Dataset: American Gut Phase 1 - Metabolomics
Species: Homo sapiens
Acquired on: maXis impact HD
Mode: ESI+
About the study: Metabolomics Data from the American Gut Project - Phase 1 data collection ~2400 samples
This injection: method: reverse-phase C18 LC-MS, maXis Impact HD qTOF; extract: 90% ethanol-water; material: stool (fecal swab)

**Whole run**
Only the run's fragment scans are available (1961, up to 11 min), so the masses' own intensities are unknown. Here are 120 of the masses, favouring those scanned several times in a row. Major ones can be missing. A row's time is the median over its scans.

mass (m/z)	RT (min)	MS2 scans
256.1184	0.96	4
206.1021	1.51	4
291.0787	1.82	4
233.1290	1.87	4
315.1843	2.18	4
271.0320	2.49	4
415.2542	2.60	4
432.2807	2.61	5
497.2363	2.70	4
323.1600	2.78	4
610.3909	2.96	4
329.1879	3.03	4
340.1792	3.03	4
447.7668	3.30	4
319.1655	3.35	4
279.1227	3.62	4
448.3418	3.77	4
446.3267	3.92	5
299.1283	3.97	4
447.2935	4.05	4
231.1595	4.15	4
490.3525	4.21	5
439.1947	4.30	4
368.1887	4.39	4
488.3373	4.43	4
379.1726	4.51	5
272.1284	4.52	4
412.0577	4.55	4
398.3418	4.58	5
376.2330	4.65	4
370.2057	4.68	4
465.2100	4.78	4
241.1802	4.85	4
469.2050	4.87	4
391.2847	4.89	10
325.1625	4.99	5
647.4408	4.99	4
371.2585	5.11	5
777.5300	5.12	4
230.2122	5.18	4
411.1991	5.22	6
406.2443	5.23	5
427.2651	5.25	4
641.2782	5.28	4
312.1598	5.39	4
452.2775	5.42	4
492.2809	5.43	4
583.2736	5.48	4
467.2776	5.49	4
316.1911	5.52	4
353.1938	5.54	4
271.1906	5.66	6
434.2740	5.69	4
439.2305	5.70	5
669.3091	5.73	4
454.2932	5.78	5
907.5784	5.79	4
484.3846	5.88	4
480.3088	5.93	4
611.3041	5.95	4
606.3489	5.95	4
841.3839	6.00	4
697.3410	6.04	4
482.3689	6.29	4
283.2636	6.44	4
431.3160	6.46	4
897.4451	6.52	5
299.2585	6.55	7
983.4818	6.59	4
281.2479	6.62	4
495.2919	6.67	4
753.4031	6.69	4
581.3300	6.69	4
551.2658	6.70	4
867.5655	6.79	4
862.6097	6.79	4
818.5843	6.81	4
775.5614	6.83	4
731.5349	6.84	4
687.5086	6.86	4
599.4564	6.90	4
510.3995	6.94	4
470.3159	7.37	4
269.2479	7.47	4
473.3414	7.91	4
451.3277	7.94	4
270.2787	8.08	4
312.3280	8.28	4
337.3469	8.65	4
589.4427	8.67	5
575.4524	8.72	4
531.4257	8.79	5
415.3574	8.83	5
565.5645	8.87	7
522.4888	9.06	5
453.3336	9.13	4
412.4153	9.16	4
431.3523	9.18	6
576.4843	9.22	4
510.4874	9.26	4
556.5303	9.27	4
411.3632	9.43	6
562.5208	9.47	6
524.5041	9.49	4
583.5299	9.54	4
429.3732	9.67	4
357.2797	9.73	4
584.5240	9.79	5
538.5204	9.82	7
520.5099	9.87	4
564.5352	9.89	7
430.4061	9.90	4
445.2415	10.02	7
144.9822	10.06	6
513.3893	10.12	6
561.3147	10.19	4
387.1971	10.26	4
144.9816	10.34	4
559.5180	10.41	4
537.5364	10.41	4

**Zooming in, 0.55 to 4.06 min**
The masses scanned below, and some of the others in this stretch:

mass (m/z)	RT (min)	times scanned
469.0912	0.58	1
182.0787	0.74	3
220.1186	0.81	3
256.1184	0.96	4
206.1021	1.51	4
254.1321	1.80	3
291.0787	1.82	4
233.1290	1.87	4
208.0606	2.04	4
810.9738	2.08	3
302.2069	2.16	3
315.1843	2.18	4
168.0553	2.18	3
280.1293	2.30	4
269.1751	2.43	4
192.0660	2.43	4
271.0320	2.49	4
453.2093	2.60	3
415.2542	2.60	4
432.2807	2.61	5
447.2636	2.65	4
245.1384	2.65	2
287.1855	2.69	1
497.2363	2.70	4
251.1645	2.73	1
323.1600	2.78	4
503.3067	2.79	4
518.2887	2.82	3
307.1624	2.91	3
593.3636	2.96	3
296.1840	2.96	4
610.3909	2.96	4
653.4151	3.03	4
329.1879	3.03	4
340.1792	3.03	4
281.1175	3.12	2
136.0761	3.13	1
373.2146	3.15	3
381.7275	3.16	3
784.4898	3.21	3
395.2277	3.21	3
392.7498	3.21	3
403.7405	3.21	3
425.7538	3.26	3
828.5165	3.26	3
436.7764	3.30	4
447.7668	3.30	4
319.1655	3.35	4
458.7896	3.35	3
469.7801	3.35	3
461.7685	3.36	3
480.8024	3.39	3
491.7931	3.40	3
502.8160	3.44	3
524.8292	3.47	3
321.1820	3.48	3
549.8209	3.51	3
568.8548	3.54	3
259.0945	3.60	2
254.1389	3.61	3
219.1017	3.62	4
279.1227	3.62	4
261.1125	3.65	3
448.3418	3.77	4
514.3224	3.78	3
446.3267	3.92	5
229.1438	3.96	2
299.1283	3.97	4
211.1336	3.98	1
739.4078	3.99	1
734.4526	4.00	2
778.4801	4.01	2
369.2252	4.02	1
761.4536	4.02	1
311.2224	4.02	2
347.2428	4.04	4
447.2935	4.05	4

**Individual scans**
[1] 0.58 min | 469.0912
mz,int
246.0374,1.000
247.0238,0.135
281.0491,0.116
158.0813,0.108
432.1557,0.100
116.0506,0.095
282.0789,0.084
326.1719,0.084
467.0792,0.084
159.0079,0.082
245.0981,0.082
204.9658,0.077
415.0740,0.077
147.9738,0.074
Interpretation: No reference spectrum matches. No formula scored well. Fragments with one fitting formula: 158.0813 C7H12NO3+.

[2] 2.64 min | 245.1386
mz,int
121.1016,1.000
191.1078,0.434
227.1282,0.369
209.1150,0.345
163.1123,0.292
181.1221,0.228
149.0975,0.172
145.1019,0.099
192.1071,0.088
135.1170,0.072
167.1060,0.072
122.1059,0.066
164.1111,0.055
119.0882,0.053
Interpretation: Ion C12H21O5+, likely [M+H]+ of C12H20O5; structure open.
Assigned peaks: 121.1016: C9H13+ | 135.1170: C10H15+ | 145.1019: C11H13+ | 163.1123: C11H15O+ | 167.1060: C10H15O2+ | 181.1221: C11H17O2+ | 191.1078: C12H15O2+ | 227.1282: C12H19O4+

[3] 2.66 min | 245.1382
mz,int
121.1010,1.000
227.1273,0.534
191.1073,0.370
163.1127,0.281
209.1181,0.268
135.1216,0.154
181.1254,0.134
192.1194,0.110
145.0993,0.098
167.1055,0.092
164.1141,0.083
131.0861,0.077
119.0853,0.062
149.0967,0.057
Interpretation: Ion C12H21O5+, likely [M+H]+ of C12H20O5; structure open.
Assigned peaks: 119.0853: C9H11+ | 121.1010: C9H13+ | 131.0861: C10H11+ | 149.0967: C10H13O+ | 163.1127: C11H15O+ | 191.1073: C12H15O2+ | 209.1181: C12H17O3+ | 227.1273: C12H19O4+

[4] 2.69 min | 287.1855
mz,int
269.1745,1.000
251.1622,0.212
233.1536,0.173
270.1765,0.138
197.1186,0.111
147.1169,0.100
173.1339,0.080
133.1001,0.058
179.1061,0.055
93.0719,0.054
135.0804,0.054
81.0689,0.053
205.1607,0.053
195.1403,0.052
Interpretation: Ion formula C15H27O5+; adduct and structure open. This ion alone may not settle the call.
Assigned peaks: 135.0804: C9H11O+ | 147.1169: C11H15+ | 233.1536: C15H21O2+ | 269.1745: C15H25O4+

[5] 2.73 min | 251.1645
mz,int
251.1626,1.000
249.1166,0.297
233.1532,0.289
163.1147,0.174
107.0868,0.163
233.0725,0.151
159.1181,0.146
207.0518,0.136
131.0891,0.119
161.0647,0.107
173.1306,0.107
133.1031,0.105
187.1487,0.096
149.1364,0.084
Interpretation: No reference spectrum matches. No formula scored well. Neutral losses: H2O to 233.1532, CH2O2 + H2O to 187.1487.

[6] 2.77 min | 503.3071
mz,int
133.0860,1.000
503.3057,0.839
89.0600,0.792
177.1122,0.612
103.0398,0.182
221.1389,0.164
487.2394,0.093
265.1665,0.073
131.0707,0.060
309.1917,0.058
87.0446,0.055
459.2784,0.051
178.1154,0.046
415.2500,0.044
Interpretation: C22H46O12, [M+H]+: undecaethylene glycol or an isomer (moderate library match). C(O)COCCOCCOCCOCCOCCOCCOCCOCCOCCOCCO.
Assigned peaks: 87.0446: C4H7O2+ | 89.0600: C4H9O2+ | 131.0707: C6H11O3+ | 133.0860: C6H13O3+ | 177.1122: C8H17O4+ | 221.1389: C10H21O5+ | 503.3057: C22H47O12+ precursor

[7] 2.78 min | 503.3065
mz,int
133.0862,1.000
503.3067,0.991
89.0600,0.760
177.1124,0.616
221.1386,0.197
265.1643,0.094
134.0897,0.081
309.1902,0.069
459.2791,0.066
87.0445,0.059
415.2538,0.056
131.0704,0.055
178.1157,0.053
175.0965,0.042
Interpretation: Neutral formula C22H46O12 ([M+H]+); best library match undecaethylene glycol, SMILES OCCOCCOCCOCCOCCOCCOCCOCCOCCOCCOCCO.
Assigned peaks: 87.0445: C4H7O2+ | 89.0600: C4H9O2+ | 131.0704: C6H11O3+ | 133.0862: C6H13O3+ | 175.0965: C8H15O4+ | 177.1124: C8H17O4+ | 221.1386: C10H21O5+ | 265.1643: C12H25O6+ | 503.3067: C22H47O12+ precursor

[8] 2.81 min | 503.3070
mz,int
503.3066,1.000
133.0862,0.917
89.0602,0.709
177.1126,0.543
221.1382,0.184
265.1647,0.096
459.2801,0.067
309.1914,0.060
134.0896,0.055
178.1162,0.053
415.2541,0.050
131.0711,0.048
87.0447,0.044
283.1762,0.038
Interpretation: [M+H]+, C22H46O12, OCCOCCOCCOCCOCCOCCOCCOCCOCCOCCOCCO, undecaethylene glycol [level 2].
Assigned peaks: 87.0447: C4H7O2+ | 89.0602: C4H9O2+ | 131.0711: C6H11O3+ | 133.0862: C6H13O3+ | 177.1126: C8H17O4+ | 221.1382: C10H21O5+ | 265.1647: C12H25O6+ | 283.1762: C12H27O7+ | 503.3066: C22H47O12+ precursor

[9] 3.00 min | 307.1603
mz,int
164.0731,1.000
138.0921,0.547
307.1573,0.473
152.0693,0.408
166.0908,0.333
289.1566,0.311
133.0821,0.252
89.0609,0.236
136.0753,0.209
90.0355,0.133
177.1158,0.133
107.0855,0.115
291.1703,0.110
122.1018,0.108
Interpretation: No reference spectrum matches. No formula scored well. Fragments with one fitting formula: 138.0921 C8H12NO+, 107.0855 C8H11+.

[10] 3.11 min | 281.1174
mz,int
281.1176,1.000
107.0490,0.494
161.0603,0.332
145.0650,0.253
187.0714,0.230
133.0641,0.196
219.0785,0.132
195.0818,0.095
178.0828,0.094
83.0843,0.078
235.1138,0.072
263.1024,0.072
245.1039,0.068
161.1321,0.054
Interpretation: Ion formula C18H17O3+; adduct and structure open.
Assigned peaks: 107.0490: C7H7O+ | 133.0641: C9H9O+ | 145.0650: C10H9O+ | 161.0603: C10H9O2+ | 281.1176: C18H17O3+ precursor
Ranked candidates for C18H16O3 [M+H]+: 1-(4-acetylphenyl)-3-(4-methoxyphenyl)prop-2-en-1-one, COc1ccc(C=CC(=O)c2ccc(C(C)=O)cc2)cc1 0.08 | 1-(2-hydroxyphenyl)-5-(2-methoxyphenyl)penta-1,4-dien-3-one, COc1ccccc1C=CC(=O)C=Cc1ccccc1O 0.05 | 1-(2-hydroxyphenyl)-5-(4-methoxyphenyl)penta-1,4-dien-3-one, COc1ccc(C=CC(=O)C=Cc2ccccc2O)cc1 0.03 | not listed 0.84

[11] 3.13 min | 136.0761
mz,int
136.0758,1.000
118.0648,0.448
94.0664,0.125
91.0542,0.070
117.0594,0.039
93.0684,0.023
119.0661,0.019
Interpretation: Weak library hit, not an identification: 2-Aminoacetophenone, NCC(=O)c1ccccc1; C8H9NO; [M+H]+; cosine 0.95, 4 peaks. Ranked ion formulas (unconfirmed): C8H10NO+, score 0.90. If right, neutral C8H9NO, [M+H]+. Assuming C8H10NO+: assigned ions: 118.0648 C8H8N+, 91.0542 C7H7+. Neutral losses: H2O to 118.0648, C2H2O to 94.0664, CH3NO to 91.0542.

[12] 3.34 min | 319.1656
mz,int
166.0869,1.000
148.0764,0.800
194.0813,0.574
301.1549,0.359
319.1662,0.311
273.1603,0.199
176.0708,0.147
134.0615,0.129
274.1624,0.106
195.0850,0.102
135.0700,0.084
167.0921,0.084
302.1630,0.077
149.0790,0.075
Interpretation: Ion formula C17H23N2O4+; adduct and structure open.
Assigned peaks: 148.0764: C9H10NO+ | 166.0869: C9H12NO2+ | 176.0708: C10H10NO2+ | 194.0813: C10H12NO3+ | 273.1603: C16H21N2O2+ | 301.1549: C17H21N2O3+ | 319.1662: C17H23N2O4+ precursor

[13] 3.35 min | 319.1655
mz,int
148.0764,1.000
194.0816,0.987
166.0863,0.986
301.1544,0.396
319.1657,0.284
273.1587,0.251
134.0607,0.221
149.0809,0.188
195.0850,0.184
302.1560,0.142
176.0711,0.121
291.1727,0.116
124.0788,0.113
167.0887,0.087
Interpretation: Ion formula C17H23N2O4+; adduct and structure open.
Assigned peaks: 134.0607: C8H8NO+ | 148.0764: C9H10NO+ | 166.0863: C9H12NO2+ | 176.0711: C10H10NO2+ | 194.0816: C10H12NO3+ | 301.1544: C17H21N2O3+ | 319.1657: C17H23N2O4+ precursor

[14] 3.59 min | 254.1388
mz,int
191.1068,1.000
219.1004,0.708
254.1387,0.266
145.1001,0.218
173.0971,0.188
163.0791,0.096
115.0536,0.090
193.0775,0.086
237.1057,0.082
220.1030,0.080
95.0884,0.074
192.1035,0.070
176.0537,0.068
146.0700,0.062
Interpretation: C13H16O4, seen as [M+NH4]+; assigned to Ibuprofen carboxy acid, CC(Cc1ccc(C(C)C(=O)O)cc1)C(=O)O. Class: Phenylpropanoic acids. A better scan would help confirm this.
Assigned peaks: 115.0536: C9H7+ | 173.0971: C12H13O+ | 191.1068: C12H15O2+ | 254.1387: C13H20NO4+ precursor
Ranked candidates for C13H16O4 [M+NH4]+: Ibuprofen carboxy acid, CC(Cc1ccc(C(C)C(=O)O)cc1)C(=O)O 0.92 | not listed 0.08

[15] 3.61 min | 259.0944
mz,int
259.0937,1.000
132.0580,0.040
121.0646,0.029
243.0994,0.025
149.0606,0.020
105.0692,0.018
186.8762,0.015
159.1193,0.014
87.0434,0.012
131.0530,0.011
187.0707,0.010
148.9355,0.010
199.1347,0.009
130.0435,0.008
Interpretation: Elutes with scan 14, and together they fit one molecule, C13H16O4, as [M+NH4]+ there and [M+Na]+ here. That would make the ion C13H16NaO4+.
Assigned peaks: 87.0434: C4H7O2+ | 105.0692: C8H9+ | 121.0646: C8H9O+ | 132.0580: C9H8O+• | 149.0606: C9H9O2+ | 259.0937: C13H16NaO4+ precursor

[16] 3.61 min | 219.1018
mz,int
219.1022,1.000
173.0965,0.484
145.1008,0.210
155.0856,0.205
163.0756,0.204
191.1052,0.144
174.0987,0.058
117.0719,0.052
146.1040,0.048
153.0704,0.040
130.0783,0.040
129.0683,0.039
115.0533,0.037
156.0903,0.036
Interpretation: Elutes with scan 14, and together they fit one molecule, C13H16O4, as [M+NH4]+ there and [M+H-H2O]+ here. The ion is then C13H15O3+.
Assigned peaks: 145.1008: C11H13+ | 153.0704: C12H9+ | 155.0856: C12H11+ | 163.0756: C10H11O2+ | 173.0965: C12H13O+ | 219.1022: C13H15O3+ precursor

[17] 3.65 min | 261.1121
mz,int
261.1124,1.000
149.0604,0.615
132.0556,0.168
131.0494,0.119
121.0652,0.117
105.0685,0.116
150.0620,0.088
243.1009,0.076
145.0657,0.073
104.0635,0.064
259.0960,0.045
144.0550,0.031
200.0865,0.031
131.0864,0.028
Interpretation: Ion formula C15H17O4+; adduct and structure open. Class: Prenol lipids.
Assigned peaks: 121.0652: C8H9O+ | 131.0494: C9H7O+ | 131.0864: C10H11+ | 145.0657: C10H9O+ | 149.0604: C9H9O2+ | 243.1009: C15H15O3+ | 261.1124: C15H17O4+ precursor

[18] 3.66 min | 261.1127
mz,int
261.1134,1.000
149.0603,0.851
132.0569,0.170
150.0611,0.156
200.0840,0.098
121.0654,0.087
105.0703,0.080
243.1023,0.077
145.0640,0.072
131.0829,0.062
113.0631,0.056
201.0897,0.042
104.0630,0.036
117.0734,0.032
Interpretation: Ion formula C15H17O4+; adduct and structure open. Class: Prenol lipids.
Assigned peaks: 105.0703: C8H9+ | 121.0654: C8H9O+ | 132.0569: C9H8O+• | 149.0603: C9H9O2+ | 200.0840: C13H12O2+• | 243.1023: C15H15O3+ | 261.1134: C15H17O4+ precursor

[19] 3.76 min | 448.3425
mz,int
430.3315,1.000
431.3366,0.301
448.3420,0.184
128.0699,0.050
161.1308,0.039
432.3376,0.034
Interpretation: Ion formula C27H46NO4+; adduct and structure open. Class: Steroids and steroid derivatives.
Assigned peaks: 128.0699: C6H10NO2+ | 430.3315: C27H44NO3+ | 448.3420: C27H46NO4+ precursor

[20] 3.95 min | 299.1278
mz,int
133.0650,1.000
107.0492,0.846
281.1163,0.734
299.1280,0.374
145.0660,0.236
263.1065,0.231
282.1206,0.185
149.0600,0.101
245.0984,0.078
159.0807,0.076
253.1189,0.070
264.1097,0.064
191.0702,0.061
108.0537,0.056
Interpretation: [M+H]+ of C18H18O4, probably Enterolactone, O=C1OCC(Cc2cccc(O)c2)C1Cc1cccc(O)c1. Class: Furanoid lignans.
Assigned peaks: 107.0492: C7H7O+ | 133.0650: C9H9O+ | 145.0660: C10H9O+ | 149.0600: C9H9O2+ | 159.0807: C11H11O+ | 191.0702: C11H11O3+ | 263.1065: C18H15O2+ | 299.1280: C18H19O4+ precursor
Ranked candidates for C18H18O4 [M+H]+: Enterolactone, O=C1OCC(Cc2cccc(O)c2)C1Cc1cccc(O)c1 0.87 | not listed 0.13

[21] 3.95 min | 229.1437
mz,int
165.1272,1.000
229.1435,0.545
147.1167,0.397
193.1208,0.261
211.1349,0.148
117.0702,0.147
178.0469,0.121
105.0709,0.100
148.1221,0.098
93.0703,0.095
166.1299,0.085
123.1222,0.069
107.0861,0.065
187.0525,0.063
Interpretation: Ion C12H21O4+, likely [M+H]+ of C12H20O4; structure open.
Assigned peaks: 93.0703: C7H9+ | 105.0709: C8H9+ | 107.0861: C8H11+ | 117.0702: C9H9+ | 147.1167: C11H15+ | 165.1272: C11H17O+ | 229.1435: C12H21O4+ precursor

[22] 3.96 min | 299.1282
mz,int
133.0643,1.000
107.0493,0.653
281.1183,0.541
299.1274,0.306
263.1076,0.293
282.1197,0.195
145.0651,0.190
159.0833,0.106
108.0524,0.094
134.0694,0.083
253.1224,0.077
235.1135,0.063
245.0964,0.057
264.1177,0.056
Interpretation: Level 2: Enterolactone | C18H18O4 | [M+H]+ | C(c1cccc(O)c1)C1C(=O)OCC1Cc1cccc(O)c1 A positional isomer or stereoisomer could give the same spectrum.
Assigned peaks: 107.0493: C7H7O+ | 133.0643: C9H9O+ | 145.0651: C10H9O+ | 245.0964: C18H13O+ | 263.1076: C18H15O2+ | 281.1183: C18H17O3+ | 299.1274: C18H19O4+ precursor

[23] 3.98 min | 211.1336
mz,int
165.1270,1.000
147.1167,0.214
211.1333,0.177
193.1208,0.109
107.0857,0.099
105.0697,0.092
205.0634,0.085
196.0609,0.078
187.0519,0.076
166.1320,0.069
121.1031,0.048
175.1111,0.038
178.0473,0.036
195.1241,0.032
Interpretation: Elutes with scan 21, and together they fit one molecule, C12H20O4, as [M+H]+ there and [M+H-H2O]+ here. That would make the ion C12H19O3+.
Assigned peaks: 105.0697: C8H9+ | 107.0857: C8H11+ | 147.1167: C11H15+ | 165.1270: C11H17O+ | 211.1333: C12H19O3+ precursor

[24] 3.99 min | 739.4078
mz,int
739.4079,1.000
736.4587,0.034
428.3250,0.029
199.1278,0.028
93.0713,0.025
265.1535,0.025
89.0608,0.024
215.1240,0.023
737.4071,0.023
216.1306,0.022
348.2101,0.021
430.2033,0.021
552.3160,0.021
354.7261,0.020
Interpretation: Ion formula C33H64NaO16+; adduct and structure open. This ion alone may not settle the call.

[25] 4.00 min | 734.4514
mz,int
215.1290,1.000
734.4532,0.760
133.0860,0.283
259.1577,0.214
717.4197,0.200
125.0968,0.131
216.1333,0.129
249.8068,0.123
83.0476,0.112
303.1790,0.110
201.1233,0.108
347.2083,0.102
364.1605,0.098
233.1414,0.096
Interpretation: Ion formula probably C33H68NO16+. A better scan would help confirm this.
Assigned peaks: 125.0968: C8H13O+ | 133.0860: C6H13O3+ | 215.1290: C11H19O4+ | 259.1577: C16H21NO2+• | 364.1605: C15H26NO9+ | 734.4532: C33H68NO16+ precursor

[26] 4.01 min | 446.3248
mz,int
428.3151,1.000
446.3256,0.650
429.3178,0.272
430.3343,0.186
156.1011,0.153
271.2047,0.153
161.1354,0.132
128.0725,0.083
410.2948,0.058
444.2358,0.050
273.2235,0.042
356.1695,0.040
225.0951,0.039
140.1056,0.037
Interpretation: Ion formula C27H44NO4+; adduct and structure open. A better scan would help confirm this.
Assigned peaks: 428.3151: C27H42NO3+ | 446.3256: C27H44NO4+ precursor

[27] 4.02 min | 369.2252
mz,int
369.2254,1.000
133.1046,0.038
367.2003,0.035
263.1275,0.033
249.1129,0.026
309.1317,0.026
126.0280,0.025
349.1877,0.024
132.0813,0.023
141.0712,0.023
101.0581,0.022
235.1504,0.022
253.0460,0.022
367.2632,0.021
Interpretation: Ion formula C18H34NaO6+; adduct and structure open. This ion alone may not settle the call.

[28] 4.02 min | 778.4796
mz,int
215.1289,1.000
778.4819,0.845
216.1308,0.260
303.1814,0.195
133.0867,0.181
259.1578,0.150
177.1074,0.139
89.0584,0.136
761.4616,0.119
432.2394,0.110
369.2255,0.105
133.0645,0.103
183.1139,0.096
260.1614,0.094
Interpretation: Ion C35H72NO17+, likely [M+NH4]+ of C35H68O17; structure open. A better scan would help confirm this.
Assigned peaks: 133.0645: C9H9O+ | 133.0867: C6H13O3+ | 215.1289: C11H19O4+ | 259.1578: C16H21NO2+• | 303.1814: C15H27O6+ | 778.4819: C35H72NO17+ precursor
Ranked candidates for C35H68O17 [M+NH4]+: O=C(O)CCCCCCCC(=O)OCCOCCOCCOCCOCCOCCOCCOCCOCCOCCOCCOCCOCCO (in silico) 0.19 | not listed 0.81

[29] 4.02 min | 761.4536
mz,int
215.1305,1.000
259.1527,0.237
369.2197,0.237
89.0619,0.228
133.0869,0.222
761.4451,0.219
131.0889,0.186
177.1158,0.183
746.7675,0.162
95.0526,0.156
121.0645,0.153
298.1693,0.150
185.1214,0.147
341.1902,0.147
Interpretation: Comes out with scan 28, and the two masses fit one molecule, C35H68O17, as [M+NH4]+ there and [M+H]+ here. The ion is then C35H69O17+.

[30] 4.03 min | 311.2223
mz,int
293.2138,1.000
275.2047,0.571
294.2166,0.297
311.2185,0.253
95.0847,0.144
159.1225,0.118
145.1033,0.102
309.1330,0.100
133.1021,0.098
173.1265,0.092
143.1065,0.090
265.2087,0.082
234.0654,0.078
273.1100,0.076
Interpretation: Ion C18H31O4+, likely [M+H]+ of C18H30O4; structure open.

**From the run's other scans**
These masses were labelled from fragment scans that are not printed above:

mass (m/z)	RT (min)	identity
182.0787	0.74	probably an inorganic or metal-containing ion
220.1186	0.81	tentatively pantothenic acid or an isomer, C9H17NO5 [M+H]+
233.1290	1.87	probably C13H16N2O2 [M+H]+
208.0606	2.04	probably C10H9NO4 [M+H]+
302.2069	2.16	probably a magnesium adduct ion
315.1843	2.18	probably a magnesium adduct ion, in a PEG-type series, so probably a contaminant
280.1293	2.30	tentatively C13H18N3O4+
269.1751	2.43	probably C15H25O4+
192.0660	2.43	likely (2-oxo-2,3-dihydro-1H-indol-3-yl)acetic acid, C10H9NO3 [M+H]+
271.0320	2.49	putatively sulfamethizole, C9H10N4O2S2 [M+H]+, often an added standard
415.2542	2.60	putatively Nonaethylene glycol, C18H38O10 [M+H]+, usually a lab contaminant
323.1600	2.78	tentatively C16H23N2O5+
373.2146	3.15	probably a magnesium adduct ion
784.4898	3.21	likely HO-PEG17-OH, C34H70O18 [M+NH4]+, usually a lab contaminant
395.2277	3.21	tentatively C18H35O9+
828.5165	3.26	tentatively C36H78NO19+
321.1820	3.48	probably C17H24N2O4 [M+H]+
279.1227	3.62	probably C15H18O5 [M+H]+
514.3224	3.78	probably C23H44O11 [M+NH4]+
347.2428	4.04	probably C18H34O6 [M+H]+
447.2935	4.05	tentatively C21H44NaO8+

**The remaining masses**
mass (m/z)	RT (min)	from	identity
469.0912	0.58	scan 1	no label
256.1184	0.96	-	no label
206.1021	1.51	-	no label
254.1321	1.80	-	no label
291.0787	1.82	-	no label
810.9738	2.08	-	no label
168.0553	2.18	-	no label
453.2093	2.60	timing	probably [M+K]+ of the molecule that gives 415.2542 (putatively Nonaethylene glycol), usually a lab contaminant
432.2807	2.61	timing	probably [M+NH4]+ of the molecule that gives 415.2542 (putatively Nonaethylene glycol), usually a lab contaminant
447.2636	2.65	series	probably an ethoxylated polymer, in a series with steps of C2H4O
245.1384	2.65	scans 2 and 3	probably C12H20O5 [M+H]+
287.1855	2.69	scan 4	probably C15H27O5+
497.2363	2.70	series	probably an ethoxylated polymer, in a series with steps of C2H4O
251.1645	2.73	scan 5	no label
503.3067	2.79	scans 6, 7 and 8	putatively undecaethylene glycol, C22H46O12 [M+H]+, usually a lab contaminant
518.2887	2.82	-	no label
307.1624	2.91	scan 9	no label
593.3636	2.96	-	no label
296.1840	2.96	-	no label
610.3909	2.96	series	probably an ethoxylated polymer, in a series with steps of C2H4O
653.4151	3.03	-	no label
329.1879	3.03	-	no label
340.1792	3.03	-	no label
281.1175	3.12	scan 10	C18H17O3+
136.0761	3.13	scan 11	no label
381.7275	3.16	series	probably an ethoxylated polymer, in a series with steps of C2H4O
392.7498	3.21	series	probably an ethoxylated polymer, in a series with steps of C2H4O
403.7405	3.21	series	probably an ethoxylated polymer, in a series with steps of C2H4O
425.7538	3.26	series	probably an ethoxylated polymer, in a series with steps of C2H4O
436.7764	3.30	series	probably an ethoxylated polymer, in a series with steps of C2H4O
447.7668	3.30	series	probably an ethoxylated polymer, in a series with steps of C2H4O
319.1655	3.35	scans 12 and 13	C17H23N2O4+
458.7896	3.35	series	probably an ethoxylated polymer, in a series with steps of C2H4O
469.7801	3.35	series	probably an ethoxylated polymer, in a series with steps of C2H4O
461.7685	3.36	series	probably an ethoxylated polymer, in a series with steps of C2H4O
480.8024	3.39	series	probably an ethoxylated polymer, in a series with steps of C2H4O
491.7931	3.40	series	probably an ethoxylated polymer, in a series with steps of C2H4O
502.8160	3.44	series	probably an ethoxylated polymer, in a series with steps of C2H4O
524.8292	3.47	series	probably an ethoxylated polymer, in a series with steps of C2H4O
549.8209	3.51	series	probably an ethoxylated polymer, in a series with steps of C2H4O
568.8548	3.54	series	probably an ethoxylated polymer, in a series with steps of C2H4O
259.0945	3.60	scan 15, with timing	probably [M+Na]+ of the molecule that gives 254.1389 (likely Ibuprofen carboxy acid)
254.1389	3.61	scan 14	likely Ibuprofen carboxy acid, C13H16O4 [M+NH4]+
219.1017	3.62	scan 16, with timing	probably [M+H-H2O]+ of the molecule that gives 254.1389 (likely Ibuprofen carboxy acid)
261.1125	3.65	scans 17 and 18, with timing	probably [M+H-H2O]+ of the molecule that gives 279.1227 (C15H18O5)
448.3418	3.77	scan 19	C27H46NO4+
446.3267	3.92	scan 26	probably C27H44NO4+
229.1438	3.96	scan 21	probably C12H20O4 [M+H]+
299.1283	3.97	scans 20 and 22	likely Enterolactone, C18H18O4 [M+H]+
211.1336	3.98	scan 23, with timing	probably [M+H-H2O]+ of the molecule that gives 229.1438 (C12H20O4)
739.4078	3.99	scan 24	probably C33H64NaO16+
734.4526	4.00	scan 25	tentatively C33H68NO16+
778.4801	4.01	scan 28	probably C35H68O17 [M+NH4]+
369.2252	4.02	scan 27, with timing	probably [M+Na]+ of the molecule that gives 347.2428 (C18H34O6)
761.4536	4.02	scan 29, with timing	probably [M+H]+ of the molecule that gives 778.4801 (C35H68O17)
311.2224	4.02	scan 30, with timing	probably [M+H-2H2O]+ of the molecule that gives 347.2428 (C18H34O6)

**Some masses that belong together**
- At 2.60 min, 3 masses probably come from one molecule, putatively Nonaethylene glycol (C18H38O10), usually a lab contaminant: 415.2542 [M+H]+, 432.2807 [M+NH4]+ and 453.2093 [M+K]+.
- At 3.61 min, 3 masses probably come from one molecule, likely Ibuprofen carboxy acid (C13H16O4): 254.1389 [M+NH4]+, 259.0945 [M+Na]+ and 219.1017 [M+H-H2O]+.
- At 3.62 min, 2 masses probably come from one molecule, C15H18O5: 279.1227 [M+H]+ and 261.1125 [M+H-H2O]+.
- At 3.96 min, 2 masses probably come from one molecule, C12H20O4: 229.1438 [M+H]+ and 211.1336 [M+H-H2O]+.
- At 4.01 min, 2 masses probably come from one molecule, C35H68O17: 778.4801 [M+NH4]+ and 761.4536 [M+H]+.
- At 4.04 min, 3 masses probably come from one molecule, C18H34O6: 347.2428 [M+H]+, 369.2252 [M+Na]+ and 311.2224 [M+H-2H2O]+.